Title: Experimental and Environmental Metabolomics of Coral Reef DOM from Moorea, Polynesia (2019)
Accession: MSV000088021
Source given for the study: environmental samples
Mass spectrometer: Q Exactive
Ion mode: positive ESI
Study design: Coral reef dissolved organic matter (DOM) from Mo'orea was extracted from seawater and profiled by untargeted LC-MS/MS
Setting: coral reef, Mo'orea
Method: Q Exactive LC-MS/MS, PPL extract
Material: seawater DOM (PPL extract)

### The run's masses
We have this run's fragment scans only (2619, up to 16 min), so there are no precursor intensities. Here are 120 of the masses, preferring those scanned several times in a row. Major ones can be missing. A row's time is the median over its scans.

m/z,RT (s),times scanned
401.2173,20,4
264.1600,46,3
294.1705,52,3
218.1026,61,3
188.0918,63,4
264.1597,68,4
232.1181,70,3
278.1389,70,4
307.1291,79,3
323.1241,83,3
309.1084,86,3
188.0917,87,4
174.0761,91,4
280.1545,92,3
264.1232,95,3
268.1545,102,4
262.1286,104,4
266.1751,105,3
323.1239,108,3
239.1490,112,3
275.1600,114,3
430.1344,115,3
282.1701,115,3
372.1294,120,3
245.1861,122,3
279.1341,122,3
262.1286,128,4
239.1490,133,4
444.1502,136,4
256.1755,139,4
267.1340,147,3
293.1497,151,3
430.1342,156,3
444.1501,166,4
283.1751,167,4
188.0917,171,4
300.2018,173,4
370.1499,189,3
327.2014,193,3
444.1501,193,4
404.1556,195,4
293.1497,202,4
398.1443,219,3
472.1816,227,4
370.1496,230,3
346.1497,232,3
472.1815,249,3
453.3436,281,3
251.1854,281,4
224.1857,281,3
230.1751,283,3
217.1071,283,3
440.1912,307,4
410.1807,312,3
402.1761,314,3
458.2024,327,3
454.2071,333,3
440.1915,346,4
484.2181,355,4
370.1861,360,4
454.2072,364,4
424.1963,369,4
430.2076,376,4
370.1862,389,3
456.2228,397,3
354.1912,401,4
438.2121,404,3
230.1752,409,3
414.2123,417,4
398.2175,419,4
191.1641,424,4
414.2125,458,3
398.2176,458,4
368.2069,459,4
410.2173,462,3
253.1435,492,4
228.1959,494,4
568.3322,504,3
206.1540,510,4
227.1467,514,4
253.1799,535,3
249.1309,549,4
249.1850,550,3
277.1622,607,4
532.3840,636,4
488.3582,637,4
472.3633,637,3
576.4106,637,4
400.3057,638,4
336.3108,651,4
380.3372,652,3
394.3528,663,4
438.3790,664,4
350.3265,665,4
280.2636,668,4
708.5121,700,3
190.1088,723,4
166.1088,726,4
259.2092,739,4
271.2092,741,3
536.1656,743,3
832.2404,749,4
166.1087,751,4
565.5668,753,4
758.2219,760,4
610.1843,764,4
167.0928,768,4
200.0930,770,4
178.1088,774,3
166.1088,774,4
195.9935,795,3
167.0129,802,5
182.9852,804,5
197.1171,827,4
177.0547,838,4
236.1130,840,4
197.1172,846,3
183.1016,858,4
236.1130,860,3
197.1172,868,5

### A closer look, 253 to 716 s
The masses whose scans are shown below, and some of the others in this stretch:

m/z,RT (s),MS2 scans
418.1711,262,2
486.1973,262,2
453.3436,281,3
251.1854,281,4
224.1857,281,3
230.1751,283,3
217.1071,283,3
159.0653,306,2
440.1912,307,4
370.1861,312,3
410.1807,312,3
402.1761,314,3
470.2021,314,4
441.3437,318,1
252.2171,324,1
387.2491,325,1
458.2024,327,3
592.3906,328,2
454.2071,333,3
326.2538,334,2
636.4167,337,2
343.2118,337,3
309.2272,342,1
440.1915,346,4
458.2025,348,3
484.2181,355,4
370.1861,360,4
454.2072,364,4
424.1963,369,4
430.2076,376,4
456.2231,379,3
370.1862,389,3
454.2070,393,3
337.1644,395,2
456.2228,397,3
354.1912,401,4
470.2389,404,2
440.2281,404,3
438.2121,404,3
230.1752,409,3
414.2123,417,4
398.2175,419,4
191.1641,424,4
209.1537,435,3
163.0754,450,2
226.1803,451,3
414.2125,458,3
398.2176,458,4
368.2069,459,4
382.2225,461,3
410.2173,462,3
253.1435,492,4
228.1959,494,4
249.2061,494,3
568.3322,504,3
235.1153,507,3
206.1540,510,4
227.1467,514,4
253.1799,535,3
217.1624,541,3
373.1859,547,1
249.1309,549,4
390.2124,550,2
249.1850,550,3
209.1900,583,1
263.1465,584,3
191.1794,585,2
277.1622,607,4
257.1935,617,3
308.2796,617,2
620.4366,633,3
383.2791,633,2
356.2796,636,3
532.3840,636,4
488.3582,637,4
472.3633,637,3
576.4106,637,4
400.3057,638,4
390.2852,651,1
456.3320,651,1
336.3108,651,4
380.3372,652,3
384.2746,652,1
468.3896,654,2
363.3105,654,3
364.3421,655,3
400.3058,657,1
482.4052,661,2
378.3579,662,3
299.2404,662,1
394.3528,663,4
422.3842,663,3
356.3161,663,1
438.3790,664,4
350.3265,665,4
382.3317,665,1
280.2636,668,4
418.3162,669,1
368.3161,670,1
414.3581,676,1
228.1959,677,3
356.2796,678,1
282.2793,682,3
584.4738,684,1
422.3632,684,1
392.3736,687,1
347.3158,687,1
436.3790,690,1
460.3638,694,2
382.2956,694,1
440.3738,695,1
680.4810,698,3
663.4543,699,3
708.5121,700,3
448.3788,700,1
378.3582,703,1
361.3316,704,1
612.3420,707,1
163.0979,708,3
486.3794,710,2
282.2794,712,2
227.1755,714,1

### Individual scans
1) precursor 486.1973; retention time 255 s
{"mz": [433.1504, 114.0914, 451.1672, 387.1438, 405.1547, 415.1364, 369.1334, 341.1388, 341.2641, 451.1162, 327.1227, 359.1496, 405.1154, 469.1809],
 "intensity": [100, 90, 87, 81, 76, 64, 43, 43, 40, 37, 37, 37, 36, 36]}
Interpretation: The ion is C22H32NO11+.
Fragment ions:
327.1227: C19H19O5+
341.1388: C20H21O5+
359.1496: C20H23O6+
369.1334: C21H21O6+
387.1438: C21H23O7+
405.1547: C21H25O8+
433.1504: C22H25O9+ loss of 2 H2O + NH3

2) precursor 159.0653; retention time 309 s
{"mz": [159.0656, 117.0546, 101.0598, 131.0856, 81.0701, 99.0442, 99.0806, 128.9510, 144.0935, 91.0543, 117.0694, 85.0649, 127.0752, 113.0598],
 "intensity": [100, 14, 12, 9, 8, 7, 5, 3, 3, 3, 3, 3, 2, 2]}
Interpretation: The ion is C7H11O4+. Possibly formed in the source.
Fragment ions:
81.0701: C6H9+ loss of CH2O4
85.0649: C5H9O+ loss of C2H2O3
99.0442: C5H7O2+ loss of C2H4O2
101.0598: C5H9O2+ loss of C2H2O2
113.0598: C6H9O2+ loss of CH2O2
117.0546: C5H9O3+ loss of C2H2O
159.0656: C7H11O4+ precursor

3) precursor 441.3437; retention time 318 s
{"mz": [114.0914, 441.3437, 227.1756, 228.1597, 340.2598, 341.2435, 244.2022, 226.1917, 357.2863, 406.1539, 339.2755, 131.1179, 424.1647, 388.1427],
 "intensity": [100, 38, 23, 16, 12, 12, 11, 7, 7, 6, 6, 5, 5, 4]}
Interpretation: Tentative composition C23H45N4O4+.
Fragment ions:
114.0914: C6H12NO+
131.1179: C6H15N2O+
226.1917: C12H24N3O+
227.1756: C12H23N2O2+
228.1597: C12H22NO3+
244.2022: C12H26N3O2+ loss of C11H19NO2
339.2755: C18H35N4O2+ loss of C5H10O2
340.2598: C18H34N3O3+ loss of C5H11NO
341.2435: C18H33N2O4+ loss of C5H12N2
357.2863: C18H37N4O3+ loss of C5H8O
441.3437: C23H45N4O4+ precursor

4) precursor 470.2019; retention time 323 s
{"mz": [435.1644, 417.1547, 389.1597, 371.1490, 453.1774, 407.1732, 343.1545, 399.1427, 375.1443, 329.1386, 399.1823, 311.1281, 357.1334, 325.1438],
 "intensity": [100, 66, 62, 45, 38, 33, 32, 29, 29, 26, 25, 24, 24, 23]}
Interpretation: C22H32NO10+; most likely C22H28O10 as [M+NH4]+. No structure assigned.
Fragment ions:
311.1281: C19H19O4+
325.1438: C20H21O4+
329.1386: C19H21O5+
343.1545: C20H23O5+
357.1334: C20H21O6+
371.1490: C21H23O6+
375.1443: C20H23O7+
389.1597: C21H25O7+
417.1547: C22H25O8+ loss of 2 H2O + NH3
435.1644: C22H27O9+ loss of H2O + NH3

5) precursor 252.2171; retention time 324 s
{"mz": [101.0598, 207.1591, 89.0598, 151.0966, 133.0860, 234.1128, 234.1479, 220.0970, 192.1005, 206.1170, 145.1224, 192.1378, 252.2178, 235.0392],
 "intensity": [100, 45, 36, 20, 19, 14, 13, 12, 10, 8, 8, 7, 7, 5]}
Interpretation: C12H30NO4+; most likely C12H26O4 as [M+NH4]+. No structure assigned.
Fragment ions:
89.0598: C4H9O2+
101.0598: C5H9O2+
133.0860: C6H13O3+
151.0966: C6H15O4+ loss of C6H15N
207.1591: C10H23O4+ loss of C2H7N
252.2178: C12H30NO4+ precursor

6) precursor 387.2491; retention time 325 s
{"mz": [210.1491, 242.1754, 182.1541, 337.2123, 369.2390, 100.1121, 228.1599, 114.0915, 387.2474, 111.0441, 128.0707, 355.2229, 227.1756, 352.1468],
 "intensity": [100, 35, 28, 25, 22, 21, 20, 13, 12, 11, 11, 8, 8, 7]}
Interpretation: C19H35N2O6+; most likely C19H34N2O6 as [M+H]+. No structure assigned.
Fragment ions:
100.1121: C6H14N+
111.0441: C6H7O2+
114.0915: C6H12NO+
128.0707: C6H10NO2+
182.1541: C11H20NO+
210.1491: C12H20NO2+ loss of C7H15NO4
227.1756: C12H23N2O2+ loss of C7H12O4
228.1599: C12H22NO3+ loss of C7H13NO3
242.1754: C13H24NO3+ loss of C6H11NO3
337.2123: C18H29N2O4+
355.2229: C18H31N2O5+ loss of CH4O
369.2390: C19H33N2O5+ loss of H2O
387.2474: C19H35N2O6+ precursor

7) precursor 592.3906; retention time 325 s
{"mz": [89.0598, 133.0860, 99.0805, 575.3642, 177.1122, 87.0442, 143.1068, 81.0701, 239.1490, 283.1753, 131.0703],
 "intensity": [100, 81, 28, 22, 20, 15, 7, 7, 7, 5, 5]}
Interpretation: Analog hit: dodecaethylene glycol | OCCOCCOCCOCCOCCOCCOCCOCCOCCOCCOCCOCCO | [M+NH4]+ | delta +28.0313 | +C2H4. So [M+NH4]+ of C26H54O13. Treat the relationship as a lead only.
Fragment ions:
87.0442: C4H7O2+
89.0598: C4H9O2+
131.0703: C6H11O3+
133.0860: C6H13O3+
177.1122: C8H17O4+
575.3642: C26H55O13+ loss of NH3

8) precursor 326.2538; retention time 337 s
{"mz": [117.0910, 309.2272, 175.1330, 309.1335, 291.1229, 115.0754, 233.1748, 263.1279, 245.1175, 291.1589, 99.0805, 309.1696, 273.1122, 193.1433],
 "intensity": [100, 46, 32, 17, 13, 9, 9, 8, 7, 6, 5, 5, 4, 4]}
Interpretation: C15H36NO6+; most likely C15H32O6 as [M+NH4]+. No structure assigned. Class: Organooxygen compounds.
Fragment ions:
99.0805: C6H11O+
115.0754: C6H11O2+
117.0910: C6H13O2+
175.1330: C9H19O3+
193.1433: C9H21O4+ loss of C6H15NO2
233.1748: C12H25O4+
309.2272: C15H33O6+ loss of NH3

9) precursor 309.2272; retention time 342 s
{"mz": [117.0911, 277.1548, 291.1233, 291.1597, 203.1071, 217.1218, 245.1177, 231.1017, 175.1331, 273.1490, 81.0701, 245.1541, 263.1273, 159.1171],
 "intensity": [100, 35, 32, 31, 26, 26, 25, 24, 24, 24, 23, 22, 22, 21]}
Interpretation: C15H33O6+; most likely C15H32O6 as [M+H]+. No structure assigned.
Fragment ions:
81.0701: C6H9+
117.0911: C6H13O2+ loss of C9H20O4
159.1171: C12H15+
175.1331: C9H19O3+ loss of C6H14O3

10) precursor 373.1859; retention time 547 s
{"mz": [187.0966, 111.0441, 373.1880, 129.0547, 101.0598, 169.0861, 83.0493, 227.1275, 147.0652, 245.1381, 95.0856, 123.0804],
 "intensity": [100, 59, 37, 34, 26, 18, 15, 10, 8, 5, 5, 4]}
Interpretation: The ion is C18H29O8+.
Fragment ions:
83.0493: C5H7O+
95.0856: C7H11+
101.0598: C5H9O2+
111.0441: C6H7O2+
123.0804: C8H11O+
129.0547: C6H9O3+
147.0652: C6H11O4+
169.0861: C9H13O3+
187.0966: C9H15O4+ loss of C9H14O4
227.1275: C12H19O4+ loss of C6H10O4
245.1381: C12H21O5+ loss of C6H8O3
373.1880: C18H29O8+ precursor

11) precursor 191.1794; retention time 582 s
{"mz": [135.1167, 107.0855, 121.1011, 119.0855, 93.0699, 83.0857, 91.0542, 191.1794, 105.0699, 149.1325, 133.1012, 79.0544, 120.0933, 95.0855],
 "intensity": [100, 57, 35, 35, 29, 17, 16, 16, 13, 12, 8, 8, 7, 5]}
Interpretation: The ion is C14H23+. Possibly formed in the source.
Fragment ions:
79.0544: C6H7+ loss of C8H16
83.0857: C6H11+ loss of C8H12
91.0542: C7H7+ loss of C7H16
93.0699: C7H9+ loss of C7H14
95.0855: C7H11+ loss of C7H12
105.0699: C8H9+ loss of C6H14
107.0855: C8H11+ loss of C6H12
119.0855: C9H11+ loss of C5H12
121.1011: C9H13+ loss of C5H10
133.1012: C10H13+ loss of C4H10
135.1167: C10H15+ loss of C4H8
149.1325: C11H17+ loss of C3H6
191.1794: C14H23+ precursor

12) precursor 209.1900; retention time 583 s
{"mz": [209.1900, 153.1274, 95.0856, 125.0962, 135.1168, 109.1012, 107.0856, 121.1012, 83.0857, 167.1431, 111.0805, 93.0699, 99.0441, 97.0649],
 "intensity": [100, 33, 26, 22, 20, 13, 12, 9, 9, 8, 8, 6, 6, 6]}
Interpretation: The ion is C14H25O+.
Fragment ions:
83.0857: C6H11+ loss of C8H14O
93.0699: C7H9+ loss of C7H16O
95.0856: C7H11+ loss of C7H14O
97.0649: C6H9O+ loss of C8H16
107.0856: C8H11+ loss of C6H14O
109.1012: C8H13+ loss of C6H12O
111.0805: C7H11O+ loss of C7H14
121.1012: C9H13+ loss of C5H12O
125.0962: C8H13O+ loss of C6H12
135.1168: C10H15+ loss of C4H10O
153.1274: C10H17O+ loss of C4H8
167.1431: C11H19O+ loss of C3H6
209.1900: C14H25O+ precursor

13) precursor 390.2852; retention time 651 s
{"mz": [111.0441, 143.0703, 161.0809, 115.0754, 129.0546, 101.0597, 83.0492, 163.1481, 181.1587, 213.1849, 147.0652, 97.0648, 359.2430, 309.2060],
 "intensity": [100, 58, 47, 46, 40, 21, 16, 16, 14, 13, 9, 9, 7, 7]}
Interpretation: C20H40NO6+; most likely C20H36O6 as [M+NH4]+. No structure assigned. Class: Fatty Acyls.
Fragment ions:
83.0492: C5H7O+
97.0648: C6H9O+
101.0597: C5H9O2+
111.0441: C6H7O2+
115.0754: C6H11O2+
129.0546: C6H9O3+
143.0703: C7H11O3+
147.0652: C6H11O4+
161.0809: C7H13O4+
163.1481: C12H19+
181.1587: C12H21O+
213.1849: C13H25O2+ loss of C7H15NO4
309.2060: C18H29O4+
359.2430: C19H35O6+ loss of CH5N

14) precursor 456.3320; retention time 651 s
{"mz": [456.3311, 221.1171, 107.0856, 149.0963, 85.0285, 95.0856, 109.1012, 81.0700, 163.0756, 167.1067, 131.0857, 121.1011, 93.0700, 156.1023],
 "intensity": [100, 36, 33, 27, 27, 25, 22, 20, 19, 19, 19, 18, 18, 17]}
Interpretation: Tentative composition C25H46NO6+.
Fragment ions:
81.0700: C6H9+
85.0285: C4H5O2+
93.0700: C7H9+
95.0856: C7H11+
107.0856: C8H11+
109.1012: C8H13+
121.1011: C9H13+
131.0857: C10H11+
149.0963: C10H13O+
156.1023: C8H14NO2+
163.0756: C10H11O2+
167.1067: C10H15O2+
221.1171: C13H17O3+
456.3311: C25H46NO6+ precursor

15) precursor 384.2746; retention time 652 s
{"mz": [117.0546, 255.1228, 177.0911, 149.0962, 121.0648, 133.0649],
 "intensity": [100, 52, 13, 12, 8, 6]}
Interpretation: The ion is C21H38NO5+. Class: Benzene and substituted derivatives.
Fragment ions:
117.0546: C5H9O3+
121.0648: C8H9O+
133.0649: C9H9O+
149.0962: C10H13O+
177.0911: C11H13O2+
255.1228: C13H19O5+ loss of C8H19N

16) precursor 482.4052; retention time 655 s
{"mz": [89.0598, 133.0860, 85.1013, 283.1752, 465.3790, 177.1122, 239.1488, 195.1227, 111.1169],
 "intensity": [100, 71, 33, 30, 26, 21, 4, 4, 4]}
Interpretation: C25H56NO7+; most likely C25H52O7 as [M+NH4]+. No structure assigned. Class: Organooxygen compounds.
Fragment ions:
85.1013: C6H13+
111.1169: C8H15+
195.1227: C8H19O5+
239.1488: C10H23O6+
283.1752: C12H27O7+ loss of C13H29N
465.3790: C25H53O7+ loss of NH3

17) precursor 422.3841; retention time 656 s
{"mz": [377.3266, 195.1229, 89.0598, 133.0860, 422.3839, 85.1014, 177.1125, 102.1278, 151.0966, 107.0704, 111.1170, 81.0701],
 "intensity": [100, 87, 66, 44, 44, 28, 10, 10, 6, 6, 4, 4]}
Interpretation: C23H52NO5+; most likely C23H48O5 as [M+NH4]+. No structure assigned. Class: Organooxygen compounds.
Candidates for C23H48O5 [M+NH4]+, with the chance of each:
2-[2-[2-(2-pentadecoxyethoxy)ethoxy]ethoxy]ethanol, CCCCCCCCCCCCCCCOCCOCCOCCOCCO (0.45)
CCCCCCCCCCCC(C)CCOCCOCCOCCOCCO (in silico) (0.03)
other (0.52)
Fragment ions:
81.0701: C6H9+
85.1014: C6H13+
107.0704: C4H11O3+
111.1170: C8H15+
151.0966: C6H15O4+
195.1229: C8H19O5+
377.3266: C21H45O5+ loss of C2H7N
422.3839: C23H52NO5+ precursor

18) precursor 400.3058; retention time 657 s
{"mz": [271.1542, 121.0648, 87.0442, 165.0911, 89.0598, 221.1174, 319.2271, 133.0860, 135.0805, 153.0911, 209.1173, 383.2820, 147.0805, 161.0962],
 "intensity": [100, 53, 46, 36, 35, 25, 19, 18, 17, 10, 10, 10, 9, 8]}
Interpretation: The ion is C22H42NO5+.
Fragment ions:
87.0442: C4H7O2+
121.0648: C8H9O+
135.0805: C9H11O+
147.0805: C10H11O+
153.0911: C9H13O2+
161.0962: C11H13O+
165.0911: C10H13O2+
209.1173: C12H17O3+
271.1542: C14H23O5+ loss of C8H19N
319.2271: C20H31O3+

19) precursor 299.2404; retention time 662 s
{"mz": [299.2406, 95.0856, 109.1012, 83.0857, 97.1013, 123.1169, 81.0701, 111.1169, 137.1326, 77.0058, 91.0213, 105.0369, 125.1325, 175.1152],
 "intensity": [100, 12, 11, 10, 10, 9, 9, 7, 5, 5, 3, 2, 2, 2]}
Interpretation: C18H35OS+; most likely C18H34OS as [M+H]+. No structure assigned.
Fragment ions:
77.0058: C2H5OS+
81.0701: C6H9+
83.0857: C6H11+
91.0213: C3H7OS+
95.0856: C7H11+
97.1013: C7H13+
105.0369: C4H9OS+ loss of C14H26
109.1012: C8H13+ loss of C10H22OS
111.1169: C8H15+ loss of C10H20OS
123.1169: C9H15+ loss of C9H20OS
125.1325: C9H17+ loss of C9H18OS
137.1326: C10H17+ loss of C8H18OS
175.1152: C9H19OS+ loss of C9H16
299.2406: C18H35OS+ precursor

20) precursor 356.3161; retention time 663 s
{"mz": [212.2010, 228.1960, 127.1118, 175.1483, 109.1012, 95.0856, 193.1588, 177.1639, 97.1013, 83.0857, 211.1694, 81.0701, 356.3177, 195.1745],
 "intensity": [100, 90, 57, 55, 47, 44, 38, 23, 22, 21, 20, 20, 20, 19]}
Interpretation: The ion is C21H42NO3+.
Fragment ions:
81.0701: C6H9+
83.0857: C6H11+
95.0856: C7H11+
97.1013: C7H13+
109.1012: C8H13+
127.1118: C8H15O+
175.1483: C13H19+
177.1639: C13H21+
193.1588: C13H21O+
195.1745: C13H23O+ loss of C8H19NO2
211.1694: C13H23O2+ loss of C8H19NO
212.2010: C13H26NO+ loss of C8H16O2
228.1960: C13H26NO2+ loss of C8H16O
356.3177: C21H42NO3+ precursor

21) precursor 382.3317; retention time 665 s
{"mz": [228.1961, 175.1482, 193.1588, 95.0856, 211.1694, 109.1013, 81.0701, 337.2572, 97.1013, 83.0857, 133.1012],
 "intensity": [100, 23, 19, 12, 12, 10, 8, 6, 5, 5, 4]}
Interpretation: Tentative composition C23H44NO3+.
Fragment ions:
81.0701: C6H9+
83.0857: C6H11+
95.0856: C7H11+
97.1013: C7H13+
109.1013: C8H13+
133.1012: C10H13+
175.1482: C13H19+
193.1588: C13H21O+ loss of C10H23NO2
211.1694: C13H23O2+ loss of C10H21NO
228.1961: C13H26NO2+ loss of C10H18O

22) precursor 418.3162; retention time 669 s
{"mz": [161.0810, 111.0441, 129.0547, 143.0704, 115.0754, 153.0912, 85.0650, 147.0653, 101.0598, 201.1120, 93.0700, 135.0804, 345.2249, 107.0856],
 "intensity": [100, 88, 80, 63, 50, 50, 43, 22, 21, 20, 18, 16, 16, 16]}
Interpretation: C22H44NO6+; most likely C22H40O6 as [M+NH4]+. No structure assigned. Class: Fatty Acyls.
Fragment ions:
85.0650: C5H9O+
93.0700: C7H9+
101.0598: C5H9O2+
107.0856: C8H11+
111.0441: C6H7O2+
115.0754: C6H11O2+
129.0547: C6H9O3+
135.0804: C9H11O+
143.0704: C7H11O3+
147.0653: C6H11O4+
153.0912: C9H13O2+
161.0810: C7H13O4+
201.1120: C10H17O4+

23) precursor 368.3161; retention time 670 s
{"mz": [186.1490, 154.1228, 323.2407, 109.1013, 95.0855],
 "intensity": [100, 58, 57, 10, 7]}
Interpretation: C22H42NO3+; most likely C22H41NO3 as [M+H]+. No structure assigned.
Fragment ions:
95.0855: C7H11+
109.1013: C8H13+
154.1228: C9H16NO+
186.1490: C10H20NO2+ loss of C12H22O

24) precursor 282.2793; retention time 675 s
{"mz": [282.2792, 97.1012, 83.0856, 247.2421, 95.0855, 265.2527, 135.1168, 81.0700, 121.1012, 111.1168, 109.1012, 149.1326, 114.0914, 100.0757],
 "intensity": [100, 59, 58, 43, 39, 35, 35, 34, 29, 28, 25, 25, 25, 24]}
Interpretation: The ion is C18H36NO+. Class: Fatty Acyls.
Fragment ions:
81.0700: C6H9+
83.0856: C6H11+ loss of C12H25NO
95.0855: C7H11+ loss of C11H25NO
97.1012: C7H13+ loss of C11H23NO
100.0757: C5H10NO+ loss of C13H26
109.1012: C8H13+ loss of C10H23NO
111.1168: C8H15+ loss of C10H21NO
114.0914: C6H12NO+ loss of C12H24
121.1012: C9H13+
135.1168: C10H15+
149.1326: C11H17+
247.2421: C18H31+ loss of H2O + NH3
265.2527: C18H33O+ loss of NH3
282.2792: C18H36NO+ precursor

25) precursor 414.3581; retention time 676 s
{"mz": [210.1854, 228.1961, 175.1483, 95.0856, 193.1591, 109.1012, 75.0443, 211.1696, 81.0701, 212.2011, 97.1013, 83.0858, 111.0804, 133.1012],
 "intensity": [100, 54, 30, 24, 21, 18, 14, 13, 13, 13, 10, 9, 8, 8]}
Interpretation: Tentative composition C24H48NO4+.
Fragment ions:
75.0443: C3H7O2+
81.0701: C6H9+
83.0858: C6H11+
95.0856: C7H11+
97.1013: C7H13+
109.1012: C8H13+
111.0804: C7H11O+
133.1012: C10H13+
175.1483: C13H19+
193.1591: C13H21O+
210.1854: C13H24NO+
211.1696: C13H23O2+
212.2011: C13H26NO+
228.1961: C13H26NO2+ loss of C11H22O2

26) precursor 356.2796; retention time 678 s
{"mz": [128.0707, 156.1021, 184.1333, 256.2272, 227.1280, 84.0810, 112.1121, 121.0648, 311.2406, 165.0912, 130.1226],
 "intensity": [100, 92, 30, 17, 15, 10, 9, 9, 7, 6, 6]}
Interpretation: The ion is C20H38NO4+.
Fragment ions:
84.0810: C5H10N+
112.1121: C7H14N+
121.0648: C8H9O+
128.0707: C6H10NO2+
130.1226: C7H16NO+
156.1021: C8H14NO2+
165.0912: C10H13O2+
184.1333: C10H18NO2+ loss of C10H20O2
227.1280: C12H19O4+ loss of C8H19N
256.2272: C15H30NO2+ loss of C5H8O2

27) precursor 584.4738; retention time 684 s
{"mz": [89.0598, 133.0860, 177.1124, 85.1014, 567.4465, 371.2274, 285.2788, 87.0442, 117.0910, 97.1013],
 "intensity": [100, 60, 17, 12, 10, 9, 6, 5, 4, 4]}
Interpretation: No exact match. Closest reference: Polidocanol, CCCCCCCCCCCCOCCOCCOCCOCCOCCOCCOCCOCCOCCO ([M+NH4]+ 600.4681), shifted by -15.9949 (-O). Ion C30H66NO9+, neutral C30H62O9. Suggests one oxygen fewer (a deoxy form). The scaffold is a hypothesis.
Fragment ions:
85.1014: C6H13+
87.0442: C4H7O2+
89.0598: C4H9O2+
97.1013: C7H13+
117.0910: C6H13O2+
133.0860: C6H13O3+
177.1124: C8H17O4+
285.2788: C18H37O2+
371.2274: C16H35O9+
567.4465: C30H63O9+ loss of NH3

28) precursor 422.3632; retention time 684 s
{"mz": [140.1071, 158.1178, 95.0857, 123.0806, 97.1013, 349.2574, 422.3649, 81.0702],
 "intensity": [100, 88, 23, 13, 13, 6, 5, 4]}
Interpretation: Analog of FA 18:1 amide of gamma-aminobutyric acid; mass difference +54.0470, +C4H6. Ion C26H48NO3+, neutral C26H47NO3. The link is tentative.
Fragment ions:
81.0702: C6H9+
95.0857: C7H11+
97.1013: C7H13+
123.0806: C8H11O+
140.1071: C8H14NO+
158.1178: C8H16NO2+
422.3649: C26H48NO3+ precursor

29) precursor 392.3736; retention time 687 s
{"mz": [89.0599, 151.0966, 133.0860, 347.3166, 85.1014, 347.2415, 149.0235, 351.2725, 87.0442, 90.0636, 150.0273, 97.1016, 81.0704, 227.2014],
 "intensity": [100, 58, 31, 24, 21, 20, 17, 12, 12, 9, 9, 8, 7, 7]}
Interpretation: C22H50NO4+; most likely C22H46O4 as [M+NH4]+. No structure assigned. Class: Organooxygen compounds.
Candidates for C22H46O4 [M+NH4]+, with the chance of each:
2-[2-(2-hexadecoxyethoxy)ethoxy]ethanol, CCCCCCCCCCCCCCCCOCCOCCOCCO (0.50)
other (0.50)
Fragment ions:
81.0704: C6H9+
85.1014: C6H13+
87.0442: C4H7O2+
97.1016: C7H13+
151.0966: C6H15O4+
347.3166: C20H43O4+ loss of C2H7N

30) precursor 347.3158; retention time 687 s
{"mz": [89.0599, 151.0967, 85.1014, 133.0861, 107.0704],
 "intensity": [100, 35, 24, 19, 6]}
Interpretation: The ion is C20H43O4+. Class: Organooxygen compounds.
Fragment ions:
85.1014: C6H13+
107.0704: C4H11O3+
151.0967: C6H15O4+ loss of C14H28

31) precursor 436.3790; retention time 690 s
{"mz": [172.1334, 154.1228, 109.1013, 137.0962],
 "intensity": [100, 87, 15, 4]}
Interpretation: Level 3: related to FA 18:1 amide of gamma-aminobutyric acid, with +C5H8 (+68.0626 Da). Likely C27H49NO3, observed as [M+H]+. The link is tentative.
Fragment ions:
109.1013: C8H13+
154.1228: C9H16NO+
172.1334: C9H18NO2+

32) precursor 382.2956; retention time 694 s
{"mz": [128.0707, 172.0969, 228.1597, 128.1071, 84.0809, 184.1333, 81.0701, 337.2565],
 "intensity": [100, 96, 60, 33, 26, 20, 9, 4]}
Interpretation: Tentative composition C22H40NO4+.
Fragment ions:
81.0701: C6H9+
84.0809: C5H10N+
128.0707: C6H10NO2+
128.1071: C7H14NO+
172.0969: C8H14NO3+
184.1333: C10H18NO2+ loss of C12H22O2
228.1597: C12H22NO3+ loss of C10H18O

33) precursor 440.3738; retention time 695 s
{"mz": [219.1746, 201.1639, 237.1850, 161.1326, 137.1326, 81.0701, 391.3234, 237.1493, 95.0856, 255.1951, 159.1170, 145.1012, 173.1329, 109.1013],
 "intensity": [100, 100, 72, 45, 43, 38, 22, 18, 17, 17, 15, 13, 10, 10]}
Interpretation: The ion is C26H50NO4+.
Fragment ions:
81.0701: C6H9+
95.0856: C7H11+
109.1013: C8H13+
137.1326: C10H17+
145.1012: C11H13+
159.1170: C12H15+
161.1326: C12H17+
173.1329: C13H17+
201.1639: C15H21+
219.1746: C15H23O+
237.1493: C14H21O3+
237.1850: C15H25O2+
255.1951: C15H27O3+ loss of C11H23NO

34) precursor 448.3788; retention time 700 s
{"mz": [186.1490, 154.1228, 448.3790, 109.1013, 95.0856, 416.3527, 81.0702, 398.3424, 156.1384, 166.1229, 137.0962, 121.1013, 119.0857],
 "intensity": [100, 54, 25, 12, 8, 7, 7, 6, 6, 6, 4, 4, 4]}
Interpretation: Tentative composition C28H50NO3+.
Fragment ions:
81.0702: C6H9+
95.0856: C7H11+
109.1013: C8H13+
119.0857: C9H11+
121.1013: C9H13+
137.0962: C9H13O+
154.1228: C9H16NO+
156.1384: C9H18NO+
166.1229: C10H16NO+
186.1490: C10H20NO2+
398.3424: C27H44NO+
416.3527: C27H46NO2+ loss of CH4O
448.3790: C28H50NO3+ precursor

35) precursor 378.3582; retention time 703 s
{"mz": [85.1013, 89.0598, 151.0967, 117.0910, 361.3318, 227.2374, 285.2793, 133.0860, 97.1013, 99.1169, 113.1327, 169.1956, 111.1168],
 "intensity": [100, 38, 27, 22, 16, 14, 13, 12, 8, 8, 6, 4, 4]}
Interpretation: Tentatively 1-[1-(1-dodecoxypropan-2-yloxy)propan-2-yloxy]propan-2-ol, CCCCCCCCCCCCOCC(C)OCC(C)OCC(C)O or a related isomer (C21H44O4, [M+NH4]+). Class: Organooxygen compounds.
Fragment ions:
85.1013: C6H13+
97.1013: C7H13+
99.1169: C7H15+
111.1168: C8H15+
113.1327: C8H17+
117.0910: C6H13O2+
151.0967: C6H15O4+
169.1956: C12H25+
285.2793: C18H37O2+
361.3318: C21H45O4+ loss of NH3

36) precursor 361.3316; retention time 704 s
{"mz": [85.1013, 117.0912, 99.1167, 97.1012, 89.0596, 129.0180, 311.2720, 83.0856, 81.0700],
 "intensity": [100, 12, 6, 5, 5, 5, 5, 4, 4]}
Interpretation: Appears at about the same time as scan 35, and together they fit one molecule, C21H44O4, as [M+NH4]+ there and [M+H]+ here. So this ion is probably C21H45O4+.
Fragment ions:
81.0700: C6H9+
83.0856: C6H11+
85.1013: C6H13+
97.1012: C7H13+
99.1167: C7H15+
117.0912: C6H13O2+

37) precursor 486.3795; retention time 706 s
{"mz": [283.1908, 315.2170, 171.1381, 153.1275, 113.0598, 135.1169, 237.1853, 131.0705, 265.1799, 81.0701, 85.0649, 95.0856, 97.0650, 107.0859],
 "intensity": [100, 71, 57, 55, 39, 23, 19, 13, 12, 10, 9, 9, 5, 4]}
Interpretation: C27H52NO6+; most likely C27H48O6 as [M+NH4]+. No structure assigned.
Fragment ions:
81.0701: C6H9+
85.0649: C5H9O+
95.0856: C7H11+
97.0650: C6H9O+
107.0859: C8H11+
113.0598: C6H9O2+
131.0705: C6H11O3+
135.1169: C10H15+
153.1275: C10H17O+
171.1381: C10H19O2+
237.1853: C15H25O2+
265.1799: C16H25O3+
283.1908: C16H27O4+
315.2170: C17H31O5+ loss of C10H21NO

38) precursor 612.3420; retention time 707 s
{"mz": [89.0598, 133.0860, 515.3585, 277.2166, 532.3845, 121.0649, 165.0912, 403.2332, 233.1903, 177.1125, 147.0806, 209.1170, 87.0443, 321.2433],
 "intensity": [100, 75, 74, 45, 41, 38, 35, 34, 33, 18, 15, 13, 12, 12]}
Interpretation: The ion is C28H54NO11S+. Class: Benzene and substituted derivatives.
Fragment ions:
87.0443: C4H7O2+
89.0598: C4H9O2+
121.0649: C8H9O+
133.0860: C6H13O3+
147.0806: C10H11O+
165.0912: C10H13O2+
177.1125: C8H17O4+
209.1170: C12H17O3+
233.1903: C16H25O+
277.2166: C18H29O2+
321.2433: C20H33O3+
403.2332: C20H35O8+
515.3585: C28H51O8+ loss of H3NO3S
532.3845: C28H54NO8+ loss of SO3

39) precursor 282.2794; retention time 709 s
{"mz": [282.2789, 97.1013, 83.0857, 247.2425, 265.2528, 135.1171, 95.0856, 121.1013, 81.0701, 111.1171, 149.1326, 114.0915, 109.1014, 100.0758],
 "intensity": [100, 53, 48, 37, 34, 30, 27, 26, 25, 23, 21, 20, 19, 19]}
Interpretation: The ion is C18H36NO+. Class: Fatty Acyls.
Fragment ions:
81.0701: C6H9+
83.0857: C6H11+ loss of C12H25NO
95.0856: C7H11+ loss of C11H25NO
97.1013: C7H13+ loss of C11H23NO
100.0758: C5H10NO+ loss of C13H26
109.1014: C8H13+ loss of C10H23NO
111.1171: C8H15+ loss of C10H21NO
114.0915: C6H12NO+ loss of C12H24
121.1013: C9H13+
135.1171: C10H15+
149.1326: C11H17+
247.2425: C18H31+ loss of H2O + NH3
265.2528: C18H33O+ loss of NH3
282.2789: C18H36NO+ precursor

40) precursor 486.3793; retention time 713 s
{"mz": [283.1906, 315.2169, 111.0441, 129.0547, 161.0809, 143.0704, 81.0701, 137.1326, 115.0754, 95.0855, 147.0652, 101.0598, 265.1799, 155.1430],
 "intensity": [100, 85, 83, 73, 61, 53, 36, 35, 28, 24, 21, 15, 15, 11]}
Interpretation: Tentative composition C27H52NO6+.
Fragment ions:
81.0701: C6H9+
95.0855: C7H11+
101.0598: C5H9O2+
111.0441: C6H7O2+
115.0754: C6H11O2+
129.0547: C6H9O3+
137.1326: C10H17+
143.0704: C7H11O3+
147.0652: C6H11O4+
155.1430: C10H19O+
161.0809: C7H13O4+
265.1799: C16H25O3+
283.1906: C16H27O4+
315.2169: C17H31O5+ loss of C10H21NO

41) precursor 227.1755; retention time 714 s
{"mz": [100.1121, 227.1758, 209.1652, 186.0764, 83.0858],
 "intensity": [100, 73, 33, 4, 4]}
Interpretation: The ion is C12H23N2O2+.
Fragment ions:
83.0858: C6H11+ loss of C6H12N2O2
100.1121: C6H14N+ loss of C6H9NO2
209.1652: C12H21N2O+ loss of H2O
227.1758: C12H23N2O2+ precursor

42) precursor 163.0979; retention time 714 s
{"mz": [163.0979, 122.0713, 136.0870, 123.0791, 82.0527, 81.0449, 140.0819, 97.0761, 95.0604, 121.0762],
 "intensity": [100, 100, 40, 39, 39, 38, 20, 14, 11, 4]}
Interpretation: The ion is C8H11N4+.
Fragment ions:
81.0449: C4H5N2+ loss of C4H6N2
95.0604: C5H7N2+ loss of C3H4N2
97.0761: C5H9N2+ loss of C3H2N2
121.0762: C7H9N2+ loss of CH2N2
122.0713: C6H8N3+ loss of C2H3N
123.0791: C6H9N3+•
136.0870: C7H10N3+ loss of HCN
163.0979: C8H11N4+ precursor

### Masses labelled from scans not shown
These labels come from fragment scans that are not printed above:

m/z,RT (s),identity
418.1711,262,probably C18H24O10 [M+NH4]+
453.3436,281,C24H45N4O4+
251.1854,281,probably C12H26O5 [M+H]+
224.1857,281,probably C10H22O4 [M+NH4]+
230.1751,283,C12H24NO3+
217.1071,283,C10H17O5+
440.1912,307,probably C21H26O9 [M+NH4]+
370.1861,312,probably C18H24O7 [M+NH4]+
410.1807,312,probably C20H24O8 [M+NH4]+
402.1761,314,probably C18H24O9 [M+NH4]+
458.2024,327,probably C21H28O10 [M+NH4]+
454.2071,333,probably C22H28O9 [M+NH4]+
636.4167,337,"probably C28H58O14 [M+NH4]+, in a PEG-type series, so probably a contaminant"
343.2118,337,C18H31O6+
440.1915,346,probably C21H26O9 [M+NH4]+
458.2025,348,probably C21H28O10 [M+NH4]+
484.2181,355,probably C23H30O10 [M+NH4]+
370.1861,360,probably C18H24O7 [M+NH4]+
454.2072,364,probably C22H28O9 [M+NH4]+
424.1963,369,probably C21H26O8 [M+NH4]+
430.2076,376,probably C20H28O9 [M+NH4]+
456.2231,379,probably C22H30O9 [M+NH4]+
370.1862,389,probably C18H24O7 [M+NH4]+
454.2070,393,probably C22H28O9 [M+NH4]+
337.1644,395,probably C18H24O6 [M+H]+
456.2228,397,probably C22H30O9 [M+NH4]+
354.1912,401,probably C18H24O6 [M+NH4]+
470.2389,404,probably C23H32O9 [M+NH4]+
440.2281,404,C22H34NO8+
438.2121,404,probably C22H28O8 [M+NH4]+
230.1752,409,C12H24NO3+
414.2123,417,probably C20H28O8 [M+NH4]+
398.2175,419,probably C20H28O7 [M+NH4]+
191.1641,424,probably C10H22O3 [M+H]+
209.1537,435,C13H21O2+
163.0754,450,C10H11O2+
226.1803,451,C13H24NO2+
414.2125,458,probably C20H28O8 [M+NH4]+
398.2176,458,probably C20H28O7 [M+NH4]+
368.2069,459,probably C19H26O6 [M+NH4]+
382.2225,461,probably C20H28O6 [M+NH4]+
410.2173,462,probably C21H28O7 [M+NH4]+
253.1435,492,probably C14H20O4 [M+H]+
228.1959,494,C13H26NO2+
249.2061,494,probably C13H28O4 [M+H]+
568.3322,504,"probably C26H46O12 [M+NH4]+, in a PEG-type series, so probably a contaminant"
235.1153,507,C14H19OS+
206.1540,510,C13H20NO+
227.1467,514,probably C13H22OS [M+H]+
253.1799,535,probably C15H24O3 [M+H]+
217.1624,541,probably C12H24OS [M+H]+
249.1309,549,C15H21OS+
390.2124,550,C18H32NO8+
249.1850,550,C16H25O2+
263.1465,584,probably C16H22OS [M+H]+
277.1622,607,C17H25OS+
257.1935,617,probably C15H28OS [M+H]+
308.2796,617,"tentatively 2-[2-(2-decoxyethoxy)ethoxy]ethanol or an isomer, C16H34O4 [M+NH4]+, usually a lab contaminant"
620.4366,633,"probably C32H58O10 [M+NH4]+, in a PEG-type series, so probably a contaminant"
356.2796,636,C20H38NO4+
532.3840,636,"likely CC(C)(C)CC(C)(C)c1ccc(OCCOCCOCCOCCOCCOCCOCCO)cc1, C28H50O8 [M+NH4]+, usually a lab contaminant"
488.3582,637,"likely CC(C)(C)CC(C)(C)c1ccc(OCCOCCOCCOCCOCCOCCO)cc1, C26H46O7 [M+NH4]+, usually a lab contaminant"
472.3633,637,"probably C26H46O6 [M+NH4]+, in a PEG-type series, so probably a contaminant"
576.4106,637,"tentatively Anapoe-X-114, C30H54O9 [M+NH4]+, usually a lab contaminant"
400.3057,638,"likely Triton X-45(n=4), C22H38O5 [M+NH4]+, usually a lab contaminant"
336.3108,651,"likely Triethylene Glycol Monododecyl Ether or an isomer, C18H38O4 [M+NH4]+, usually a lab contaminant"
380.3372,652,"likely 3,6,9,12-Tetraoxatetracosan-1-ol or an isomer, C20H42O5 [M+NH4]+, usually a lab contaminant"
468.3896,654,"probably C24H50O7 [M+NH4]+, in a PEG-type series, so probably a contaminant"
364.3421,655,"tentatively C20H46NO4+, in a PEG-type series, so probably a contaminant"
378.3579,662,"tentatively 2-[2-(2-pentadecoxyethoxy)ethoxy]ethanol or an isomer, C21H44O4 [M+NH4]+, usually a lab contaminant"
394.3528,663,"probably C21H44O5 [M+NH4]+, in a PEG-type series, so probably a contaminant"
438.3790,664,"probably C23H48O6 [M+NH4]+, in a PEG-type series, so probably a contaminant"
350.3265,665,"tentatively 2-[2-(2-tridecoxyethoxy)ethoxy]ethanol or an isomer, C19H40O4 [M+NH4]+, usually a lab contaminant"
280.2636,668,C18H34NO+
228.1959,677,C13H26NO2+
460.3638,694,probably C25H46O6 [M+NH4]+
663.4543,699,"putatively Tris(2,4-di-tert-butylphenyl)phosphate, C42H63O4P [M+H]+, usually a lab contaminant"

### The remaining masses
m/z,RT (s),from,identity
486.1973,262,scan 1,C22H32NO11+
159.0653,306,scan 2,C7H11O4+
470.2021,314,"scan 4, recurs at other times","probably C22H28O10 [M+NH4]+ (perhaps background, or a peak's tail)"
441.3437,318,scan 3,tentatively C23H45N4O4+
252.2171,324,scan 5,probably C12H26O4 [M+NH4]+
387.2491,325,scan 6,probably C19H34N2O6 [M+H]+
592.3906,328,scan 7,"probably C26H54O13 [M+NH4]+, in a PEG-type series, so probably a contaminant"
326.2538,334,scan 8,probably C15H32O6 [M+NH4]+
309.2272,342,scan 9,probably C15H32O6 [M+H]+
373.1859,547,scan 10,C18H29O8+
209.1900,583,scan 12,C14H25O+
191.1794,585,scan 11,C14H23+
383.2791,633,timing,"probably [M+H]+ of the molecule that gives 400.3057 (likely Triton X-45(n=4)), usually a lab contaminant"
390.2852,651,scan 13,probably C20H36O6 [M+NH4]+
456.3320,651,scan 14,tentatively C25H46NO6+
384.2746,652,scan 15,C21H38NO5+
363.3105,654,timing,"probably [M+H]+ of the molecule that gives 380.3372 (likely 3,6,9,12-Tetraoxatetracosan-1-ol or an isomer), usually a lab contaminant"
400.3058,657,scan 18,C22H42NO5+
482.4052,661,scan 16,"probably C25H52O7 [M+NH4]+, in a PEG-type series, so probably a contaminant"
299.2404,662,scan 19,probably C18H34OS [M+H]+
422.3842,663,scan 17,probably C23H48O5 [M+NH4]+
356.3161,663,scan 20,C21H42NO3+
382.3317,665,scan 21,tentatively C23H44NO3+
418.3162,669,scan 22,probably C22H40O6 [M+NH4]+
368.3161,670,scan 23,probably C22H41NO3 [M+H]+
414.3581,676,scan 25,tentatively C24H48NO4+
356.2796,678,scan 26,C20H38NO4+
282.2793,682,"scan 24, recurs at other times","C18H36NO+ (perhaps background, or a peak's tail)"
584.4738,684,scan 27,"probably C30H62O9 [M+NH4]+, in a PEG-type series, so probably a contaminant"
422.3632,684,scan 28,C26H48NO3+
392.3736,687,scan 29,probably C22H46O4 [M+NH4]+
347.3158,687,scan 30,C20H43O4+
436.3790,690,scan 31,probably C27H49NO3 [M+H]+
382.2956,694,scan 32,tentatively C22H40NO4+
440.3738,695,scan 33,C26H50NO4+
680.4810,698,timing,"probably [M+NH4]+ of the molecule that gives 663.4543 (putatively Tris(2,4-di-tert-butylphenyl)phosphate), usually a lab contaminant"
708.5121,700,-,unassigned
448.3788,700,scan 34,tentatively C28H50NO3+
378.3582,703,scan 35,"tentatively 1-[1-(1-dodecoxypropan-2-yloxy)propan-2-yloxy]propan-2-ol or an isomer, C21H44O4 [M+NH4]+, usually a lab contaminant"
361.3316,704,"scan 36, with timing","probably [M+H]+ of the molecule that gives 378.3582 (C21H44O4), usually a lab contaminant"
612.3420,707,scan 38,C28H54NO11S+
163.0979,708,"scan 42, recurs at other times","C8H11N4+ (perhaps background, or a peak's tail)"
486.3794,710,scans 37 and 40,probably C27H48O6 [M+NH4]+
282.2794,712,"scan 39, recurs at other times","C18H36NO+ (perhaps background, or a peak's tail)"
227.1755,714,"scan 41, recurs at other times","C12H23N2O2+ (perhaps background, or a peak's tail)"

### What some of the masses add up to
- At 638 s, 2 masses probably come from one molecule, likely Triton X-45(n=4) (C22H38O5), usually a lab contaminant: 400.3057 [M+NH4]+ and 383.2791 [M+H]+.
- At 652 s, 2 masses probably come from one molecule, likely 3,6,9,12-Tetraoxatetracosan-1-ol or an isomer (C20H42O5), usually a lab contaminant: 380.3372 [M+NH4]+ and 363.3105 [M+H]+.
- At 699 s, 2 masses probably come from one molecule, putatively Tris(2,4-di-tert-butylphenyl)phosphate (C42H63O4P), usually a lab contaminant: 663.4543 [M+H]+ and 680.4810 [M+NH4]+.
- At 703 s, 2 masses probably come from one molecule, tentatively 1-[1-(1-dodecoxypropan-2-yloxy)propan-2-yloxy]propan-2-ol or an isomer (C21H44O4), usually a lab contaminant: 378.3582 [M+NH4]+ and 361.3316 [M+H]+.